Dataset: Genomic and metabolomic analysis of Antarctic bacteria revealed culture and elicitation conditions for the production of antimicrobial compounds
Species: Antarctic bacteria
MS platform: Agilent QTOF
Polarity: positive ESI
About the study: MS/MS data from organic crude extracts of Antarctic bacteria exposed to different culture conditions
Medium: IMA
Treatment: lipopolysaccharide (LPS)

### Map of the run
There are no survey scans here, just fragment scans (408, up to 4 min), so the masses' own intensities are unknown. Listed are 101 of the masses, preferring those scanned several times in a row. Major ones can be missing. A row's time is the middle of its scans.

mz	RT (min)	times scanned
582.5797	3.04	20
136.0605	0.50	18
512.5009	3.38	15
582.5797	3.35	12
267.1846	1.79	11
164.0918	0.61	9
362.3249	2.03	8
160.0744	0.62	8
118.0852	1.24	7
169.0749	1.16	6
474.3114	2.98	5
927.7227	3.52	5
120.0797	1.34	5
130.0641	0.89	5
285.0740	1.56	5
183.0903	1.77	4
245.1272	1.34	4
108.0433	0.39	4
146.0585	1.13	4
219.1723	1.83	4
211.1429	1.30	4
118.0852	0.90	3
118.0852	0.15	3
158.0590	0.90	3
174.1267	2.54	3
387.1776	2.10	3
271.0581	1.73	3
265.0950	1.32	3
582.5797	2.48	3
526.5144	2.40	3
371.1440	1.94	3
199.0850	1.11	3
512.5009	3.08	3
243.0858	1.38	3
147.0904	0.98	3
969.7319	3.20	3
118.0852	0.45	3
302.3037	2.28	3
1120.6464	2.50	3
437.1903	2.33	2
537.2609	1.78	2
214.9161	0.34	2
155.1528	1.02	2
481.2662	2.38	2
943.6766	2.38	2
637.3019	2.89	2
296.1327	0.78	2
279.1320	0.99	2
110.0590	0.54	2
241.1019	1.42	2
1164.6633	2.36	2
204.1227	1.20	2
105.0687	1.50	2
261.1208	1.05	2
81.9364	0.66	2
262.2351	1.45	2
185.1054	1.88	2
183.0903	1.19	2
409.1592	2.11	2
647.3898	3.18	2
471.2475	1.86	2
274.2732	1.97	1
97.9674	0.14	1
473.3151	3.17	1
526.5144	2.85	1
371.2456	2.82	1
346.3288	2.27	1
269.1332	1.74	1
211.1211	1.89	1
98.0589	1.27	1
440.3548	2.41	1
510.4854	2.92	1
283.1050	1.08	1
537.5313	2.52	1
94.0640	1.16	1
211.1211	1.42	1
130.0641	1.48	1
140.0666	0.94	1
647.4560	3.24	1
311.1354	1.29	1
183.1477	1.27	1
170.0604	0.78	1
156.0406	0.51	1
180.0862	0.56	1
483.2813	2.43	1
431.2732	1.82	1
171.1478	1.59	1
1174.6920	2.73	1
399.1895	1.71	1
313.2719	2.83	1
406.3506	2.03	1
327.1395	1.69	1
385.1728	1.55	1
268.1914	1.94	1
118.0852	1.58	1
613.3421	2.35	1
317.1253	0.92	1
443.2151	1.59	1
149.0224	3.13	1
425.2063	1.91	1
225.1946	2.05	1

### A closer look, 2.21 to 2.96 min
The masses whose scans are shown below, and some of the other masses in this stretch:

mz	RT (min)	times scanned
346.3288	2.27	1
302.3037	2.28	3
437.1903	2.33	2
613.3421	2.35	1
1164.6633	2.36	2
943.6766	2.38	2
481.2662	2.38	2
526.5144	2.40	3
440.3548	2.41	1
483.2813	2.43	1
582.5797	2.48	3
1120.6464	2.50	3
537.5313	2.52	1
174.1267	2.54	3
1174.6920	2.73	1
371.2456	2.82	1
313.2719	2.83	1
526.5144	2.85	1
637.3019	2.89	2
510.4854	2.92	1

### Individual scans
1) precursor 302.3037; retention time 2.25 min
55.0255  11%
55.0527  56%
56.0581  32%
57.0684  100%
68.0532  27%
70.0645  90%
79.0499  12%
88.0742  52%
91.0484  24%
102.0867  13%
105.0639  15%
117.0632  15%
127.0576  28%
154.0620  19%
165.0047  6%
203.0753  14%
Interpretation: C18H40NO2+; most likely C18H39NO2 as [M+H]+. No structure assigned. Confidence 0.95.
Candidates, with the chance of each:
2,2'-(Tetradecylimino)diethanol, CCCCCCCCCCCCCCN(CCO)CCO as [M+H]+ 26%
stearic acid, CCCCCCCCCCCCCCCCCC(=O)O as [M+NH4]+ 5%
none of these 69%
Peaks:
55.0527 C4H7+
57.0684 C4H9+
70.0645 C4H8N+
88.0742 C4H10NO+

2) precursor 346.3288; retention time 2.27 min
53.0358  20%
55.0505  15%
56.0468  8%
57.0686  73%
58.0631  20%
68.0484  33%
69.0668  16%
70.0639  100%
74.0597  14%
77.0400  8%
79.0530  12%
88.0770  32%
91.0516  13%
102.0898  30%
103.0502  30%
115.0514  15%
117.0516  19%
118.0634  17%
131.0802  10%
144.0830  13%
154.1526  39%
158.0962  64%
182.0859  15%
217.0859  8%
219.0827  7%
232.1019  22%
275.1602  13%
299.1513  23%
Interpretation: Ion formula C20H44NO3+; adduct and structure open. A better scan would help confirm this.

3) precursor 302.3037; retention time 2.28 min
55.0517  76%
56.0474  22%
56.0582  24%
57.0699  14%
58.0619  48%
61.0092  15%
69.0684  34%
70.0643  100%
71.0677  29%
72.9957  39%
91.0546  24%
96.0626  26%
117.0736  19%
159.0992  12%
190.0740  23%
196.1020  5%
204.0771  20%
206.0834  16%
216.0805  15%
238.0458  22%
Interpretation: Tentative composition C18H40NO2+. Much of the strong signal is not assigned to this ion.

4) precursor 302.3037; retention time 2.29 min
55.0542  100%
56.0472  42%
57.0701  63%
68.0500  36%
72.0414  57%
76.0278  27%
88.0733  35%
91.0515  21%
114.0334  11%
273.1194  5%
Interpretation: Ion formula C18H40NO2+; adduct and structure open. Confidence 0.97.
Peaks:
55.0542 C4H7+
57.0701 C4H9+
68.0500 C4H6N+

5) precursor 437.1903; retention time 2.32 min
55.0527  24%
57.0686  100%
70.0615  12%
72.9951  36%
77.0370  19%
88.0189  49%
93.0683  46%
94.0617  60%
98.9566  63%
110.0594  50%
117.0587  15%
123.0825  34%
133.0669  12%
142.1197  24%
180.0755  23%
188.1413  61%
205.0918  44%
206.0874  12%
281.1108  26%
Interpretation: Tentative composition C24H30NaO6+. A better scan would help confirm this. Much of the strong signal is not assigned to this ion.

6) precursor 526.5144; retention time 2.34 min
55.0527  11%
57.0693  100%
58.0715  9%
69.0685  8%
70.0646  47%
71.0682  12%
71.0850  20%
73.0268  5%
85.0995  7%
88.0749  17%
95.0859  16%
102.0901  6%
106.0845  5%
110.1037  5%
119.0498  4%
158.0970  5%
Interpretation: Ion formula C33H68NO3+; adduct and structure open. Confidence 0.96.
Peaks:
55.0527 C4H7+
57.0693 C4H9+
69.0685 C5H9+
71.0850 C5H11+
73.0268 C3H5O2+
85.0995 C6H13+
95.0859 C7H11+

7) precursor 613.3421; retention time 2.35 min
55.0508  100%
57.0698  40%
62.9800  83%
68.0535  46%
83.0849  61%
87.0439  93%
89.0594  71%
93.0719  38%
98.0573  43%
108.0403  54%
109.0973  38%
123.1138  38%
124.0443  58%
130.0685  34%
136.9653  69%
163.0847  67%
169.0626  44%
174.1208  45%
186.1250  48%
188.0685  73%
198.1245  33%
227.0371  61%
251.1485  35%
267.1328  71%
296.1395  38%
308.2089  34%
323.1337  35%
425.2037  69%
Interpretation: Low-mass fragments fit 89.0594 C4H9O2+, 87.0439 C4H7O2+, 83.0849 C6H11+, 57.0698 C4H9+.

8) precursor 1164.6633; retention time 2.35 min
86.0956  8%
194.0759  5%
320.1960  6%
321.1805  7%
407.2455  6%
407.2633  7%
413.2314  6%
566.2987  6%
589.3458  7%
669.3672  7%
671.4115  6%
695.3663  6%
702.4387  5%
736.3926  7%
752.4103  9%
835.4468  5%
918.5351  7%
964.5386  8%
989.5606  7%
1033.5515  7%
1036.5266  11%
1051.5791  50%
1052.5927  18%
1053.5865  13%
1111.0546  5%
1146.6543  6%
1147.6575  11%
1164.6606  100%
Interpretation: Precursor loses H2O to 1146.6543. Low-mass fragments fit 86.0956 C5H12N+.

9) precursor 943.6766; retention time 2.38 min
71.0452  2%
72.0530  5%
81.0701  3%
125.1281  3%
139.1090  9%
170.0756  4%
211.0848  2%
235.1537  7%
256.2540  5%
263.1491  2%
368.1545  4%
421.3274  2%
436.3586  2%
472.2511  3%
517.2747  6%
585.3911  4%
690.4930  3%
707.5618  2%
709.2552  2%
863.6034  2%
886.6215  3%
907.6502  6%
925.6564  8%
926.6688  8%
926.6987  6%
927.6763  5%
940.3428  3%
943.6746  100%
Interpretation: Precursor loses 2 H2O to 907.6502. Low-mass fragments fit 81.0701 C6H9+.

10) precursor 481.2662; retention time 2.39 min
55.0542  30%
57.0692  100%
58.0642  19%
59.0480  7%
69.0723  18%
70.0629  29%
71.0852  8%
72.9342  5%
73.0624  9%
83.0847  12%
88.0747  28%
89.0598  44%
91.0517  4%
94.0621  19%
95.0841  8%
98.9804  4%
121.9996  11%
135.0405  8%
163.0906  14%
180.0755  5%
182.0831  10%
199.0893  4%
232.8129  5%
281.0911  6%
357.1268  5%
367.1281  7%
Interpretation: Tentative composition C24H43NaO6P+. Another ion of the same compound would help confirm this. Confidence 0.61.
Peaks:
55.0542 C4H7+
57.0692 C4H9+
59.0480 C3H7O+
71.0852 C5H11+
83.0847 C6H11+
135.0405 C6H8NaO2+
281.0911 C12H19NaO4P+
367.1281 C16H25NaO6P+ (C8H18 lost)

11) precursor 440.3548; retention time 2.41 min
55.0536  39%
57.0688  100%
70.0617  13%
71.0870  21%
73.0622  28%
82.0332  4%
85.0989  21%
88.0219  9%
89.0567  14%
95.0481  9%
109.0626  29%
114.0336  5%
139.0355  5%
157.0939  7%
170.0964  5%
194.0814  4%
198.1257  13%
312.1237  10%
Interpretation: Ion formula C22H50NO7+; adduct and structure open. A better scan would help confirm this.

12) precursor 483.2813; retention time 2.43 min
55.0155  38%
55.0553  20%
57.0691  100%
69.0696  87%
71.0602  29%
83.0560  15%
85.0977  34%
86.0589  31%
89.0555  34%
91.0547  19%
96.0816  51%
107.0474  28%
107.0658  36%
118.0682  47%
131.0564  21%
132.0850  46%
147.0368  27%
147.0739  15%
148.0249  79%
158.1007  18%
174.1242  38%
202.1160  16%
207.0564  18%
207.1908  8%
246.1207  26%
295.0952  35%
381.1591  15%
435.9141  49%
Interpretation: Low-mass fragments fit 96.0816 C6H10N+, 91.0547 C7H7+, 86.0589 C4H8NO+, 71.0602 C3H7N2+, 69.0696 C5H9+, 57.0691 C4H9+, 55.0553 C4H7+.

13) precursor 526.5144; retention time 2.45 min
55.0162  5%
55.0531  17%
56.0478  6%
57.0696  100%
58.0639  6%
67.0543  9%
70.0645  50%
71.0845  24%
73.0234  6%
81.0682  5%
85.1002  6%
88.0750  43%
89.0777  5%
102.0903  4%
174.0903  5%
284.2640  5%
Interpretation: Ion formula C33H68NO3+; adduct and structure open. Confidence 0.96.
Peaks:
55.0162 C3H3O+
55.0531 C4H7+
57.0696 C4H9+
67.0543 C5H7+
71.0845 C5H11+
81.0682 C6H9+
85.1002 C6H13+

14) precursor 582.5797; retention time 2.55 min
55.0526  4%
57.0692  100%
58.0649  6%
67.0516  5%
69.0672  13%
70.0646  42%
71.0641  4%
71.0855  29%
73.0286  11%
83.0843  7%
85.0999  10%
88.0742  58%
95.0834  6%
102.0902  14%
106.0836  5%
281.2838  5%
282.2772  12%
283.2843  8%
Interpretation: Ranked ion formulas (unconfirmed): C37H76NO3+, score 0.81. If right, neutral C37H75NO3, [M+H]+. If C37H76NO3+: peaks explained: 282.2772 C18H36NO+, 281.2838 C19H37O+, 102.0902 C5H12NO+, 88.0742 C4H10NO+, 85.0999 C6H13+, 83.0843 C6H11+, 73.0286 C3H5O2+, 71.0855 C5H11+, 70.0646 C4H8N+, 58.0649 C3H8N+, 57.0692 C4H9+, 55.0526 C4H7+.

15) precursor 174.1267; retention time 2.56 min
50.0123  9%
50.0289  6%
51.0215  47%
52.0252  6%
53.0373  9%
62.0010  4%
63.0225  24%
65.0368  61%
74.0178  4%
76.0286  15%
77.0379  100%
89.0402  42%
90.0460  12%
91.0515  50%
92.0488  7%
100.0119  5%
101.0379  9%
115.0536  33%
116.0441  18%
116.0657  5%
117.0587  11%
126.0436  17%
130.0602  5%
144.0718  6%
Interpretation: Ion formula C12H16N+; adduct and structure open. Confidence 1.00.
Peaks:
51.0215 C4H3+ (C8H13N lost)
53.0373 C4H5+ (C8H11N lost)
62.0010 C4N+ (C8H16 lost)
63.0225 C5H3+ (C7H13N lost)
65.0368 C5H5+ (C7H11N lost)
77.0379 C6H5+ (C6H11N lost)
92.0488 C6H6N+ (C6H10 lost)
101.0379 C8H5+ (C4H11N lost)
115.0536 C9H7+ (C3H9N lost)

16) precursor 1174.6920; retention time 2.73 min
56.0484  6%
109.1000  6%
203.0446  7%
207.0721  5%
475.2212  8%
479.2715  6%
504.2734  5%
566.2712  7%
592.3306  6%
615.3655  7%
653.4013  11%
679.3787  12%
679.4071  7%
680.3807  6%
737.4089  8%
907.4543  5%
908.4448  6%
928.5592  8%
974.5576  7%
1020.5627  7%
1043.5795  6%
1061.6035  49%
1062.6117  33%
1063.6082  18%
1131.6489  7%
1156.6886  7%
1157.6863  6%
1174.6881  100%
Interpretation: Precursor loses H2O to 1156.6886. Low-mass fragments fit 56.0484 C3H6N+.

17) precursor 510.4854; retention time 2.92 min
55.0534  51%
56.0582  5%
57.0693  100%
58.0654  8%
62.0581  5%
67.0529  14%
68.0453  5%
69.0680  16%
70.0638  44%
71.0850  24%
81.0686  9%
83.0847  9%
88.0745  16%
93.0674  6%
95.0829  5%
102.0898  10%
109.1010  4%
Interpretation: Ranked ion formulas (unconfirmed): C32H64NO3+, score 0.83. If C32H64NO3+: assigned product ions: 109.1010 C8H13+, 102.0898 C5H12NO+, 88.0745 C4H10NO+, 83.0847 C6H11+, 81.0686 C6H9+, 71.0850 C5H11+, 70.0638 C4H8N+, 67.0529 C5H7+, 58.0654 C3H8N+, 57.0693 C4H9+, 55.0534 C4H7+.

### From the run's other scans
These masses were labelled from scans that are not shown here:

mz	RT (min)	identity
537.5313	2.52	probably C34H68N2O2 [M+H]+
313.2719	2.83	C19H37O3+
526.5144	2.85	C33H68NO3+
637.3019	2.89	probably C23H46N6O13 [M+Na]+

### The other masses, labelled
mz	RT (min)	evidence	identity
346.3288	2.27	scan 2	probably C20H44NO3+
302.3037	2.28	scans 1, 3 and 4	probably C18H39NO2 [M+H]+
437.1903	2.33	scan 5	tentatively C24H30NaO6+ (the spectrum may be mixed)
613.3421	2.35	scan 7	not assigned
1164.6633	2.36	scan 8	not assigned
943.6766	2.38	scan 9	not assigned
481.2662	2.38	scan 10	tentatively C24H43NaO6P+
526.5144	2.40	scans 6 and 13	C33H68NO3+
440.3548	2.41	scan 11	probably C22H50NO7+
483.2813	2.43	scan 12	not assigned
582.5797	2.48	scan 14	not assigned
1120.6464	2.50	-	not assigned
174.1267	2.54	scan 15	C12H16N+
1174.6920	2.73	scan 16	not assigned
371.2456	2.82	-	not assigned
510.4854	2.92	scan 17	not assigned